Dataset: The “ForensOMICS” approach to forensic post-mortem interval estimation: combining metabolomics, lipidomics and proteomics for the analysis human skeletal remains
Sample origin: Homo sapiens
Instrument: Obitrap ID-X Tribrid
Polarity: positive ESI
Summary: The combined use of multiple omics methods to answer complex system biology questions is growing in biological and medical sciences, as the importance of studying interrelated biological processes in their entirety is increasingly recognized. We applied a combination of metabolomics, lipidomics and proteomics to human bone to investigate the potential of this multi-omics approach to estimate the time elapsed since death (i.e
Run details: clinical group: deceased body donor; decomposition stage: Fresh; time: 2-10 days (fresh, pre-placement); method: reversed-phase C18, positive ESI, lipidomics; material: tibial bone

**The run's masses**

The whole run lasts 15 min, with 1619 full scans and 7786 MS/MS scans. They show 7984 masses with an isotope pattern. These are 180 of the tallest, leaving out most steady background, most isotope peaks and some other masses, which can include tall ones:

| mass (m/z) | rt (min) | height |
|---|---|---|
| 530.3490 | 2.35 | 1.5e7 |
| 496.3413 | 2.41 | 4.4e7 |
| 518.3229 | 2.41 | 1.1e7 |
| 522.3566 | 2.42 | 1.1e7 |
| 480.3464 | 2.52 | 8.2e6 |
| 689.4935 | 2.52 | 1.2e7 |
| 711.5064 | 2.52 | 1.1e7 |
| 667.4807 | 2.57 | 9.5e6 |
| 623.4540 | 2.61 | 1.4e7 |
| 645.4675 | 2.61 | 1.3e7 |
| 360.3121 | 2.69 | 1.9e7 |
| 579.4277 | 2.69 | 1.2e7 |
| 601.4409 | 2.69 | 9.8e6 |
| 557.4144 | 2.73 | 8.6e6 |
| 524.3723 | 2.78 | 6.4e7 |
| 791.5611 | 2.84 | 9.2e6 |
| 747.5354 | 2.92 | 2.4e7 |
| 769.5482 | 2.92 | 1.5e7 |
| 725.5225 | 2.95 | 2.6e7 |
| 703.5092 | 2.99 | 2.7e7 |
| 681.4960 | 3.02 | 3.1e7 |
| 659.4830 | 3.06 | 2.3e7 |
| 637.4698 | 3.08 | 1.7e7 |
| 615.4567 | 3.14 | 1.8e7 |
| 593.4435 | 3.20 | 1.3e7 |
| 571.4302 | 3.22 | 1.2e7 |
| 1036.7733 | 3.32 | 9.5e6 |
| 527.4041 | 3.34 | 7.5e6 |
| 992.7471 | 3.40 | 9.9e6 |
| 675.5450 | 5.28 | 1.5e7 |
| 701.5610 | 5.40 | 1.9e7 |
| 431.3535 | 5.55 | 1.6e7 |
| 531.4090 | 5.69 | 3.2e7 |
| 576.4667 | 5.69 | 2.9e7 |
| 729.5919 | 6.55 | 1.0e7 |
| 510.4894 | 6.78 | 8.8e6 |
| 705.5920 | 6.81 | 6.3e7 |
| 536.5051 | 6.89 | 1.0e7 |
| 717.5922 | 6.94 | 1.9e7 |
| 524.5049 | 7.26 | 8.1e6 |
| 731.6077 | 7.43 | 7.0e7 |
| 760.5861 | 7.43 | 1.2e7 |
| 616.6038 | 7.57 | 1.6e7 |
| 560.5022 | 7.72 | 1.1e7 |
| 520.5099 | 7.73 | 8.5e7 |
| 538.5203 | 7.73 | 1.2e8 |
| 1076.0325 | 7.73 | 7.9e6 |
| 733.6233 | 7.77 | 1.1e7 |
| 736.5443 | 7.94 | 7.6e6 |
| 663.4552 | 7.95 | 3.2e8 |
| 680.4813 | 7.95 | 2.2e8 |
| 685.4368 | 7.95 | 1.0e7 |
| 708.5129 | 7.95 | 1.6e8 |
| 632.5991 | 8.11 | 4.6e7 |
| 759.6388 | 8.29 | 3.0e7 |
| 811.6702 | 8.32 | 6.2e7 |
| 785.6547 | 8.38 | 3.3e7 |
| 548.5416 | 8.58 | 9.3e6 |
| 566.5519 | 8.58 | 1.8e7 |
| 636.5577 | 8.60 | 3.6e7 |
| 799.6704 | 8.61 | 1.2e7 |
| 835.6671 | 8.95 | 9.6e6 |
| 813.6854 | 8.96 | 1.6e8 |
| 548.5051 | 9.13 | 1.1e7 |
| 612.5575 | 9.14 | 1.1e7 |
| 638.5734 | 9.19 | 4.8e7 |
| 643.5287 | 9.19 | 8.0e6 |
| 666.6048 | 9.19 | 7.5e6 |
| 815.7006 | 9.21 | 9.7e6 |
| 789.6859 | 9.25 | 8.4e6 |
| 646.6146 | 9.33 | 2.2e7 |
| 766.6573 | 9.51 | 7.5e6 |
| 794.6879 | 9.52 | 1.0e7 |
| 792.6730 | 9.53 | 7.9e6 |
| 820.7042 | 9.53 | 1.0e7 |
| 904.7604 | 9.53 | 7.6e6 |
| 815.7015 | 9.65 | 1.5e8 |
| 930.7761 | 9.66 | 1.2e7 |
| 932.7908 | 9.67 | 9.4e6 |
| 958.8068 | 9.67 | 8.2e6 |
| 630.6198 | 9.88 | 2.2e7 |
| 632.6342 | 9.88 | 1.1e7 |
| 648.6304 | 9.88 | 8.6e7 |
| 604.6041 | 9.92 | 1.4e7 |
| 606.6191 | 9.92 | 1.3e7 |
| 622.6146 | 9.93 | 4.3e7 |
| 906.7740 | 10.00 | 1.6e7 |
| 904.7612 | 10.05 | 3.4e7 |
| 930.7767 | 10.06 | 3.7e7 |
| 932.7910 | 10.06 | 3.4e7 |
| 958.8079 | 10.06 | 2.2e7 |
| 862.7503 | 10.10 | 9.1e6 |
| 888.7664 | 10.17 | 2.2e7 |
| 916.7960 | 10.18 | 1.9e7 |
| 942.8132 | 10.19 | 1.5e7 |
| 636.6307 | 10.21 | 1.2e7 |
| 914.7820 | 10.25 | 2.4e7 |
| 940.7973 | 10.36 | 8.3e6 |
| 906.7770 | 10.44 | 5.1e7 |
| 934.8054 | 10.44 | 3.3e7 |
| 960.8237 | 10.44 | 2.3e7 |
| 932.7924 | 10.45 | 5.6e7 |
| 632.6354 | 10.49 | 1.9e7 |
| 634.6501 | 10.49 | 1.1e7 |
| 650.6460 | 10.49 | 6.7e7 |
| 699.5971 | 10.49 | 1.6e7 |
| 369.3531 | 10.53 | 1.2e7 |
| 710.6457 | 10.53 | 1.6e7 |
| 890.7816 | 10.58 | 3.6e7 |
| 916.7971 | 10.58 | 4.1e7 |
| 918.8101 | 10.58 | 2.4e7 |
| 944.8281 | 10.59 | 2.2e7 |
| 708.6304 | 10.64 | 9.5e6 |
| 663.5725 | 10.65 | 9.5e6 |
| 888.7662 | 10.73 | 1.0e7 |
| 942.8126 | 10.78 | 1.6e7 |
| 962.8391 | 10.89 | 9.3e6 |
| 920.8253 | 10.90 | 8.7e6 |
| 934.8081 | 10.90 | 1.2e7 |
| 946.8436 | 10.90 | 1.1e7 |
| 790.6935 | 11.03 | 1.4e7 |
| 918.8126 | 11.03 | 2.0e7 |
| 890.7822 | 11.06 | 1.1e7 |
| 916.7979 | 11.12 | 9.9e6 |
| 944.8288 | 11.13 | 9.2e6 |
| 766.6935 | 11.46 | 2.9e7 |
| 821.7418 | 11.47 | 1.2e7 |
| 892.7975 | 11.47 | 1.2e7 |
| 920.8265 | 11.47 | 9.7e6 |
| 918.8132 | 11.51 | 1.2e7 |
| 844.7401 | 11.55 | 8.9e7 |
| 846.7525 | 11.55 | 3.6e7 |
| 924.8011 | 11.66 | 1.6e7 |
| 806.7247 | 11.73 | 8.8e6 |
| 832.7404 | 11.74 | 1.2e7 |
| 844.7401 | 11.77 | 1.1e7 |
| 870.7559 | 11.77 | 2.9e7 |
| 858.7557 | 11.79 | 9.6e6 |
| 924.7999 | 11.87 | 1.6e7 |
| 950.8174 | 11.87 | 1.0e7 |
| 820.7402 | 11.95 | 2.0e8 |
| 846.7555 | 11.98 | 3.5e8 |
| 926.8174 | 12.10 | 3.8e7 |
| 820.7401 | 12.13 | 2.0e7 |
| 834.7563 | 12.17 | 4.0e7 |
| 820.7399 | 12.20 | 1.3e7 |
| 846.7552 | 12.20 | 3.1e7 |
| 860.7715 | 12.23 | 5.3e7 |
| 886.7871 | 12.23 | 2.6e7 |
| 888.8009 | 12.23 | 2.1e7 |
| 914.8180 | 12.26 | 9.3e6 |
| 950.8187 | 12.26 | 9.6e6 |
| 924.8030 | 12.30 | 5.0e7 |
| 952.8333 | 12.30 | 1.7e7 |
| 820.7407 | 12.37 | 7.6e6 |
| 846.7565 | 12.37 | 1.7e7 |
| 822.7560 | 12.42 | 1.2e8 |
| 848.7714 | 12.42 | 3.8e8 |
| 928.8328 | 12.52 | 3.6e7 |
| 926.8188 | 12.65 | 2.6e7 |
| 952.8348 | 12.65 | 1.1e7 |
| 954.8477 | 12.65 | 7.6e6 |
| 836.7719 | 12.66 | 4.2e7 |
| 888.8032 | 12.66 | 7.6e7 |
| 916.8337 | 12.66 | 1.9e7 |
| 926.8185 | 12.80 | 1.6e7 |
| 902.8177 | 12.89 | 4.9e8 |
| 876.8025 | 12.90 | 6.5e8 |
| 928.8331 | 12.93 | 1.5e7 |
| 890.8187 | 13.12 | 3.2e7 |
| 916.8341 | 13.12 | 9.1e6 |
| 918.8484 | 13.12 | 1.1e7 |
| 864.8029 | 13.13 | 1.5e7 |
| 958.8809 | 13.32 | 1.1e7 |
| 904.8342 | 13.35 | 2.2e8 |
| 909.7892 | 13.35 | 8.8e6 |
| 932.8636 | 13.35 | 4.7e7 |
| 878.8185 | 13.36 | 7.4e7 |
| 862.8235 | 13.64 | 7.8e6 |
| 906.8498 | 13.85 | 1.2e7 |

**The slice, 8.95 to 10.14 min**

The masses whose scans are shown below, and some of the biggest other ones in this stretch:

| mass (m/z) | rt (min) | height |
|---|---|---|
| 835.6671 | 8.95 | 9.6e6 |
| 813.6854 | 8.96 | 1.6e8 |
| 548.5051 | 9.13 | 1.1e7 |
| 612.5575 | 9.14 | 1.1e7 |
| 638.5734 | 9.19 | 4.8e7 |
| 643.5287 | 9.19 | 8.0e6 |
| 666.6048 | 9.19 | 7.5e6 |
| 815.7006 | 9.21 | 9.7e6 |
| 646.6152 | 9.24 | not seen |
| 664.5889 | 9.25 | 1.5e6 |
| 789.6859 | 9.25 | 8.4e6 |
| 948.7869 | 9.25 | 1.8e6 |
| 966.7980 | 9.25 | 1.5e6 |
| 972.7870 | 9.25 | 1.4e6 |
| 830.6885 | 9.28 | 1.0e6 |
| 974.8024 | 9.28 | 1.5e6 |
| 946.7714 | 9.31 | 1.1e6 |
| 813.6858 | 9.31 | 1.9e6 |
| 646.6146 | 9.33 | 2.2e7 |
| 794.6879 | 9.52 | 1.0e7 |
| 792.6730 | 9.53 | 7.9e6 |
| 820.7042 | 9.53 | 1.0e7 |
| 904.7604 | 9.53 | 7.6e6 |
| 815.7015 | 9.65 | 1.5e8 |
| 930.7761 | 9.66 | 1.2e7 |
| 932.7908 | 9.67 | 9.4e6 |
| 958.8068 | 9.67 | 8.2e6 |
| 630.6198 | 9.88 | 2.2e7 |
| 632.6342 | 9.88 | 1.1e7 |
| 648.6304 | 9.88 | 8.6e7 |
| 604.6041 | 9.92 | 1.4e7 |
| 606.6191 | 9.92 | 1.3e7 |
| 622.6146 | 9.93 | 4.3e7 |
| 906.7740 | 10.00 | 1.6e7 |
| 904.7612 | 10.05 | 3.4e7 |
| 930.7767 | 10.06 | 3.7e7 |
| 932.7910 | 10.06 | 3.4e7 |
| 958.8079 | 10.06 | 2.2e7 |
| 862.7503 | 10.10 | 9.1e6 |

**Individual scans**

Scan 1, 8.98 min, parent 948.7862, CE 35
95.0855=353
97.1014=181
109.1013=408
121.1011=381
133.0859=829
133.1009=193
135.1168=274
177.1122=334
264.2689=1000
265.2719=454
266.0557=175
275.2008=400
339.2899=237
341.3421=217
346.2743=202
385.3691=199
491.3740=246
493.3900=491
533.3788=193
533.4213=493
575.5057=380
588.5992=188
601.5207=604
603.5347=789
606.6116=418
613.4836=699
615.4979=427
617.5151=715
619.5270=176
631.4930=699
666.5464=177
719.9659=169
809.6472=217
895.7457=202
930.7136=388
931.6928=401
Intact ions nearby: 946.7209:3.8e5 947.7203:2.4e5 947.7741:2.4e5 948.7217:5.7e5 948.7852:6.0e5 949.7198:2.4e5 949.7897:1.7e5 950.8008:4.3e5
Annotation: Small ions: 135.1168 C10H15+, 121.1011 C9H13+, 109.1013 C8H13+, 97.1014 C7H13+, 95.0855 C7H11+.

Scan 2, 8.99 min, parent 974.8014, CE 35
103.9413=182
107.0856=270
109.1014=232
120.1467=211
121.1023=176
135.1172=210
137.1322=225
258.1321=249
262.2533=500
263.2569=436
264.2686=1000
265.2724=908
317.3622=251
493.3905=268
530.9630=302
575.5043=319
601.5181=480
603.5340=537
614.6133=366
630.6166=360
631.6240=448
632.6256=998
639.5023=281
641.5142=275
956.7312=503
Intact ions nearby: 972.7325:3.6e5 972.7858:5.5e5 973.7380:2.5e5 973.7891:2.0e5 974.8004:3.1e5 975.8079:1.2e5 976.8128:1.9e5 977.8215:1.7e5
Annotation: Small ions: 137.1322 C10H17+, 135.1172 C10H15+, 109.1014 C8H13+, 107.0856 C8H11+.

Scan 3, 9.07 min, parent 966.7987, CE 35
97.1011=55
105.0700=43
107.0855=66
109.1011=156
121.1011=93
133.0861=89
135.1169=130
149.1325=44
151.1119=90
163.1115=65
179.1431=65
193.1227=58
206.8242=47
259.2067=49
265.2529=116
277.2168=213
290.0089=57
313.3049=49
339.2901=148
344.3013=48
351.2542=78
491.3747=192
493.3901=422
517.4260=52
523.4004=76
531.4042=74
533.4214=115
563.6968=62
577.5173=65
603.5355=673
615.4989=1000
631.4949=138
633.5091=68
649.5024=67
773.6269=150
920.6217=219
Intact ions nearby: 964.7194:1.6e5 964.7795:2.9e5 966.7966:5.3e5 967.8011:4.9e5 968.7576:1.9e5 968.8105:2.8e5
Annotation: Small ions: 163.1115 C11H15O+, 151.1119 C10H15O+, 135.1169 C10H15+, 121.1011 C9H13+, 109.1011 C8H13+, 107.0855 C8H11+, 97.1011 C7H13+.

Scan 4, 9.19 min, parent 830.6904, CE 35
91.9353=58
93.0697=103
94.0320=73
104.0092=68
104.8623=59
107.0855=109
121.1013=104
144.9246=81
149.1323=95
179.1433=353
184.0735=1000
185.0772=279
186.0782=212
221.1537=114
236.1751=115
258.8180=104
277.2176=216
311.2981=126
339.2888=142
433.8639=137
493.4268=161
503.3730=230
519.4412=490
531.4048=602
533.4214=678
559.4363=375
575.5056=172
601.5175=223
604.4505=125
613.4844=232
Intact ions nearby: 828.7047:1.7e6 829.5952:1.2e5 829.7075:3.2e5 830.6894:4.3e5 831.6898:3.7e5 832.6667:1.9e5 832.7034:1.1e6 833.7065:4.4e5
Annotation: Small ions: 149.1323 C11H17+, 121.1013 C9H13+, 107.0855 C8H11+, 93.0697 C7H9+.

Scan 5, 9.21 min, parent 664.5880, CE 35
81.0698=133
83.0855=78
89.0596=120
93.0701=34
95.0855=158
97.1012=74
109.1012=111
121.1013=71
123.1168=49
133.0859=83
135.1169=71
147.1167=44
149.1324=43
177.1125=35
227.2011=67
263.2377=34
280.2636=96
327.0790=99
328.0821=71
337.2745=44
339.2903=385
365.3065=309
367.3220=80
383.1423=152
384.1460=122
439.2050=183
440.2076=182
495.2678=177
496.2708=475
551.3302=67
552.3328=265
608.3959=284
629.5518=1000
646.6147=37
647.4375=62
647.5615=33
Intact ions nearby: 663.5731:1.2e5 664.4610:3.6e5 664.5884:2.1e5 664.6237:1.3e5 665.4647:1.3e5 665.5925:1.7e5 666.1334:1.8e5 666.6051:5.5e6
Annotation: Likely formula C41H74O5 ([M+NH4]+, ion C41H78NO5+). (p = 0.93). Likely class: Glycerolipids.
Peaks: 81.0698 C6H9+; 83.0855 C6H11+; 95.0855 C7H11+; 97.1012 C7H13+; 109.1012 C8H13+; 121.1013 C9H13+; 123.1168 C9H15+; 135.1169 C10H15+; 147.1167 C11H15+; 149.1324 C11H17+; 227.2011 C14H27O2+; 280.2636 C18H34NO+; 337.2745 C21H37O3+; 339.2903 C21H39O3+; 365.3065 C23H41O3+; 367.3220 C23H43O3+; 629.5518 C41H73O4+ loss of H2O + NH3

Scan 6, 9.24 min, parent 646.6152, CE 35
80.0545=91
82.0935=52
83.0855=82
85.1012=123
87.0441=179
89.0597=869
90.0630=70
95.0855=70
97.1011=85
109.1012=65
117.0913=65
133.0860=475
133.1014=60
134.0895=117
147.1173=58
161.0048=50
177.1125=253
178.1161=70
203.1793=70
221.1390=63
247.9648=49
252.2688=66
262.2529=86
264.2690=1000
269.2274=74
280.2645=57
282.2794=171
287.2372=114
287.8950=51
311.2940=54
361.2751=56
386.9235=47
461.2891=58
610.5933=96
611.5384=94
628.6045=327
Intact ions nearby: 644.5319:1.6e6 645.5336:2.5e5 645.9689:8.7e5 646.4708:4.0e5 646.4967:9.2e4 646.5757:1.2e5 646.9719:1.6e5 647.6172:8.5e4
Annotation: Cer 18:1;O2/24:2, C42H79NO3, [M+H]+; ceramide by its class-specific fragments.
Peaks: 83.0855 C6H11+; 85.1012 C6H13+; 87.0441 C4H7O2+; 95.0855 C7H11+; 97.1011 C7H13+; 109.1012 C8H13+; 117.0913 C6H13O2+; 147.1173 C11H15+; 203.1793 C15H23+; 252.2688 C17H34N+; 262.2529 C18H32N+; 264.2690 C18H34N+; 269.2274 C20H29+; 280.2645 C18H34NO+; 282.2794 C18H36NO+; 287.2372 C20H31O+; 311.2940 C20H39O2+; 610.5933 C42H76NO+ loss of 2 H2O; 628.6045 C42H78NO2+ loss of H2O

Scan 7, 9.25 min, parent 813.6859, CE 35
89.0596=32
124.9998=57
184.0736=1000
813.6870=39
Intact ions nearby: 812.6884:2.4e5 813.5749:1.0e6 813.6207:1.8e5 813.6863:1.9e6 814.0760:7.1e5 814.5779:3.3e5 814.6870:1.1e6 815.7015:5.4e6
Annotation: Likely formula C47H93N2O6P ([M+H]+, ion C47H94N2O6P+). (p = 0.95). Likely class: Sphingolipids.
Peaks: 124.9998 C2H6O4P+; 184.0736 C5H15NO4P+; 813.6870 precursor

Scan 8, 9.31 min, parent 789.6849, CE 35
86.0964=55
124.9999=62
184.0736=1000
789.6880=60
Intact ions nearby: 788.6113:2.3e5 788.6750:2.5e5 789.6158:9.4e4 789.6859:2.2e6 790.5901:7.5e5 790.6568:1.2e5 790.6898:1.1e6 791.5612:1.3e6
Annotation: Likely formula C45H93N2O6P ([M+H]+, ion C45H94N2O6P+). (p = 0.97). Likely class: Sphingolipids.
Peaks: 86.0964 C5H12N+; 124.9999 C2H6O4P+; 184.0736 C5H15NO4P+; 789.6880 precursor

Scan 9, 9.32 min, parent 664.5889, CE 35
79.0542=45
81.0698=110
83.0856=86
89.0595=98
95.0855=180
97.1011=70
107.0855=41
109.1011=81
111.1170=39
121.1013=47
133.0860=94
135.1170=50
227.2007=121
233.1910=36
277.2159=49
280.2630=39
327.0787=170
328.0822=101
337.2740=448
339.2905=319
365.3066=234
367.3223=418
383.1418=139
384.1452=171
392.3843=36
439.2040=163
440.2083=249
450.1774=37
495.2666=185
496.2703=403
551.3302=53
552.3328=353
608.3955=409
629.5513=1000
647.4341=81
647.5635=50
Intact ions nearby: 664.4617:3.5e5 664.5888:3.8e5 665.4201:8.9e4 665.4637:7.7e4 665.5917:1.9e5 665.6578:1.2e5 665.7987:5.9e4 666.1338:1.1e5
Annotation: diacylglycerol; DG 38:3; C41H74O5; [M+NH4]+. Only the total of carbons and double bonds is known.
Peaks: 79.0542 C6H7+; 81.0698 C6H9+; 83.0856 C6H11+; 95.0855 C7H11+; 97.1011 C7H13+; 107.0855 C8H11+; 109.1011 C8H13+; 121.1013 C9H13+; 135.1170 C10H15+; 227.2007 C14H27O2+; 277.2159 C18H29O2+; 337.2740 C21H37O3+; 339.2905 C21H39O3+; 365.3066 C23H41O3+; 629.5513 C41H73O4+ loss of H2O + NH3; 647.5635 C41H75O5+ loss of NH3

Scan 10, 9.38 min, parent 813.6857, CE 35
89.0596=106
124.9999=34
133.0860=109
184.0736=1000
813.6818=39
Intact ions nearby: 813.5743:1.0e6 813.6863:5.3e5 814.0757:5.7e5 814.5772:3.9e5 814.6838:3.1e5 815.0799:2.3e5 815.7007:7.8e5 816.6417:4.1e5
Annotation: Lipid SM 42:2;O2 (C47H93N2O6P, [M+H]+); chains and positions are not fixed. (p = 0.98).
Peaks: 184.0736 C5H15NO4P+; 813.6818 precursor

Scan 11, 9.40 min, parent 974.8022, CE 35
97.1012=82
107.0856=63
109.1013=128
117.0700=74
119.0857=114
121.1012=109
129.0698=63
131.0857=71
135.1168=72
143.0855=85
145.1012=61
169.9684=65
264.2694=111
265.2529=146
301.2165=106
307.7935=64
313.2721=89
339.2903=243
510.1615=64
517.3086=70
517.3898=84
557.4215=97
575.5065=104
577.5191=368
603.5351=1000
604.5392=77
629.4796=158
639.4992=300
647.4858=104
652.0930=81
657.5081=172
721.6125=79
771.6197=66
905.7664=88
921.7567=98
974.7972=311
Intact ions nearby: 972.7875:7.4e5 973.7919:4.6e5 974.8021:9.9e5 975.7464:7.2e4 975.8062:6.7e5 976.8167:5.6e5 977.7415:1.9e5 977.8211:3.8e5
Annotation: Small ions: 145.1012 C11H13+, 143.0855 C11H11+, 135.1168 C10H15+, 131.0857 C10H11+, 129.0698 C10H9+, 121.1012 C9H13+, 119.0857 C9H11+, 117.0700 C9H9+, 109.1013 C8H13+, 107.0856 C8H11+, 97.1012 C7H13+.

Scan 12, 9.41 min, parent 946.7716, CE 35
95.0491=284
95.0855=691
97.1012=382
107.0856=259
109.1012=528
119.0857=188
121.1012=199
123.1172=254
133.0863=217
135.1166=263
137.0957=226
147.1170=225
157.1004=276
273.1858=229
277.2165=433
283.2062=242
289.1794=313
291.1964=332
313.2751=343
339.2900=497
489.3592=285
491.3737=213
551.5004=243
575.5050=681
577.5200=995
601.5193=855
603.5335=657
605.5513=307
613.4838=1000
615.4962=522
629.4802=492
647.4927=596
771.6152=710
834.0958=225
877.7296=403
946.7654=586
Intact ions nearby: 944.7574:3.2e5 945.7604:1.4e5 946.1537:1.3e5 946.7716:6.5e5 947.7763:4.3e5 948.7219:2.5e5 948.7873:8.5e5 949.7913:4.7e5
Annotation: Small ions: 147.1170 C11H15+, 135.1166 C10H15+, 123.1172 C9H15+, 121.1012 C9H13+, 119.0857 C9H11+, 109.1012 C8H13+, 107.0856 C8H11+, 97.1012 C7H13+, 95.0855 C7H11+, 95.0491 C6H7O+.

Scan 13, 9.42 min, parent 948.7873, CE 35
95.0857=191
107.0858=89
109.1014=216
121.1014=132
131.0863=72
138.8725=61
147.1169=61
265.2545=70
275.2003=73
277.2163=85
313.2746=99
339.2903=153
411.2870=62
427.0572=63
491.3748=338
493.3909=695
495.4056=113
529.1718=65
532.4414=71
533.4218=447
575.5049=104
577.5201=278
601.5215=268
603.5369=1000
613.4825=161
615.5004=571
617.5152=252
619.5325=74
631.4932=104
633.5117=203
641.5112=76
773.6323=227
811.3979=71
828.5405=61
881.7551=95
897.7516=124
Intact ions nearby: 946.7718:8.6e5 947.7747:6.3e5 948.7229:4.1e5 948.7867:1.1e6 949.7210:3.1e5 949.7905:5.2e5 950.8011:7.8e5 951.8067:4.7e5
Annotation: Ion formula probably C57H106NO9+. Another ion of the same compound would help confirm this. (p = 0.53).
Peaks: 95.0857 C7H11+; 107.0858 C8H11+; 109.1014 C8H13+; 121.1014 C9H13+; 131.0863 C10H11+; 147.1169 C11H15+; 275.2003 C18H27O2+; 277.2163 C18H29O2+; 313.2746 C19H37O3+; 339.2903 C21H39O3+; 491.3748 C30H51O5+; 495.4056 C30H55O5+; 533.4218 C33H57O5+; 575.5049 C37H67O4+; 577.5201 C37H69O4+; 601.5215 C39H69O4+; 603.5369 C39H71O4+; 615.5004 C39H67O5+; 617.5152 C39H69O5+; 631.4932 C39H67O6+; 633.5117 C39H69O6+; 773.6323 C48H85O7+ loss of C9H21NO2

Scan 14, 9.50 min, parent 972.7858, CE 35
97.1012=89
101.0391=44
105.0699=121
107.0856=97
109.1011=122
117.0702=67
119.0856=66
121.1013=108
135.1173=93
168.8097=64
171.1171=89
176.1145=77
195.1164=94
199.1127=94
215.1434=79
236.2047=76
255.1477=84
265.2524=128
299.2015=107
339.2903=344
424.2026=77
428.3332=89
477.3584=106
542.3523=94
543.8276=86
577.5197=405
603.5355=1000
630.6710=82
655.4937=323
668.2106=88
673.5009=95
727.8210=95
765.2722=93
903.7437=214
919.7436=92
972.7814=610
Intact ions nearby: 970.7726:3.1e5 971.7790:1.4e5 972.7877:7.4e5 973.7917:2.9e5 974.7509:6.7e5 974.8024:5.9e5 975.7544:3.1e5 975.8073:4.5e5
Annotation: Small ions: 171.1171 C13H15+, 135.1173 C10H15+, 121.1013 C9H13+, 119.0856 C9H11+, 117.0702 C9H9+, 109.1011 C8H13+, 107.0856 C8H11+, 105.0699 C8H9+, 97.1012 C7H13+.

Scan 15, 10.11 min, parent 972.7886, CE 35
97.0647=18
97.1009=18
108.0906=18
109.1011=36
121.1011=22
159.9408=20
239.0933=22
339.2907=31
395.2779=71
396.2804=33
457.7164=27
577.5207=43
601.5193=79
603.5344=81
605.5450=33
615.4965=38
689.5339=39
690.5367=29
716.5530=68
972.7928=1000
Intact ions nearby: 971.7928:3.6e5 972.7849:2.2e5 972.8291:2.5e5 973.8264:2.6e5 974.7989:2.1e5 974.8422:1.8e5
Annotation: Small ions: 121.1011 C9H13+, 109.1011 C8H13+, 97.1009 C7H13+, 97.0647 C6H9O+. The spectrum may be mixed.

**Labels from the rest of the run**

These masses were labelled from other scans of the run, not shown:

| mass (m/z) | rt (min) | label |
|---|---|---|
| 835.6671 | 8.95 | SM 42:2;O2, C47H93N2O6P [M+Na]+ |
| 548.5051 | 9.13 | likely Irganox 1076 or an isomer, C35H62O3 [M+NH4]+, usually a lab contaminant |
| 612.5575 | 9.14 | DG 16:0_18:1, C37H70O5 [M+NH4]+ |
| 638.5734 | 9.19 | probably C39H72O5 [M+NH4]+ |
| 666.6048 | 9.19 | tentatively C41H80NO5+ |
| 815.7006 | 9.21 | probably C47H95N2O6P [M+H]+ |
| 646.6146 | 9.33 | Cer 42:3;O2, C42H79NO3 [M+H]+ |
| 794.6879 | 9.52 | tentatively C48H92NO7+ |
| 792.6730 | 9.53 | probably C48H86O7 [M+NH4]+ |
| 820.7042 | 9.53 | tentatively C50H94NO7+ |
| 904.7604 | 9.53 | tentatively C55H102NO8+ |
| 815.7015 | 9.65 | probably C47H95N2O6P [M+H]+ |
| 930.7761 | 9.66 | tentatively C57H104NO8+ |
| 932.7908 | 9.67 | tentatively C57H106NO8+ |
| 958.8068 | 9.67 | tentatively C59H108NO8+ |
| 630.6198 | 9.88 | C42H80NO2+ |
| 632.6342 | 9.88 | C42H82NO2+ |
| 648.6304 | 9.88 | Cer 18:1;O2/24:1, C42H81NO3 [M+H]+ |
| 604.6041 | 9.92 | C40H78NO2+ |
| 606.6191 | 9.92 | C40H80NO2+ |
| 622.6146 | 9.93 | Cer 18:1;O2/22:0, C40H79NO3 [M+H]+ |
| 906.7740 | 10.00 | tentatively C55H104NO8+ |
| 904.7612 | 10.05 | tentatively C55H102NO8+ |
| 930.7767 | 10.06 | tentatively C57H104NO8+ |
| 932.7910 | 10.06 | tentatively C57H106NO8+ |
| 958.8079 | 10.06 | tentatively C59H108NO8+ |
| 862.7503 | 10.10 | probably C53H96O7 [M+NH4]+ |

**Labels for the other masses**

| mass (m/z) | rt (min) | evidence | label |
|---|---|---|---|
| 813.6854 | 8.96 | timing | probably [M+H]+ of the molecule that gives 835.6671 (SM 42:2;O2) |
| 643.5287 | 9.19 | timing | probably [M+Na]+ of the molecule that gives 638.5734 (C39H72O5) |
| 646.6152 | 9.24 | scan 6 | Cer 18:1;O2/24:2, C42H79NO3 [M+H]+ (not in the survey scan, so doubtful) |
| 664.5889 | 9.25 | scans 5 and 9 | DG 38:3, C41H74O5 [M+NH4]+ |
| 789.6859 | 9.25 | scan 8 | probably C45H93N2O6P [M+H]+ |
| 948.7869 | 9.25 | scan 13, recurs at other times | tentatively C57H106NO9+ (perhaps background, or a peak's tail) |
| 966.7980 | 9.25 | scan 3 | unknown |
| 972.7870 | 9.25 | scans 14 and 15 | unknown |
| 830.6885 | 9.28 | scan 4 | unknown |
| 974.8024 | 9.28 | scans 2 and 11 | unknown |
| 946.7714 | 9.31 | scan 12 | unknown |
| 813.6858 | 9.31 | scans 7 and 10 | SM 42:2;O2, C47H93N2O6P [M+H]+ |

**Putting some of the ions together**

- At 8.95 min, 2 masses probably come from one molecule, SM 42:2;O2 (C47H93N2O6P): 835.6671 [M+Na]+ and 813.6854 [M+H]+.
- At 9.19 min, 2 masses probably come from one molecule, C39H72O5: 638.5734 [M+NH4]+ and 643.5287 [M+Na]+.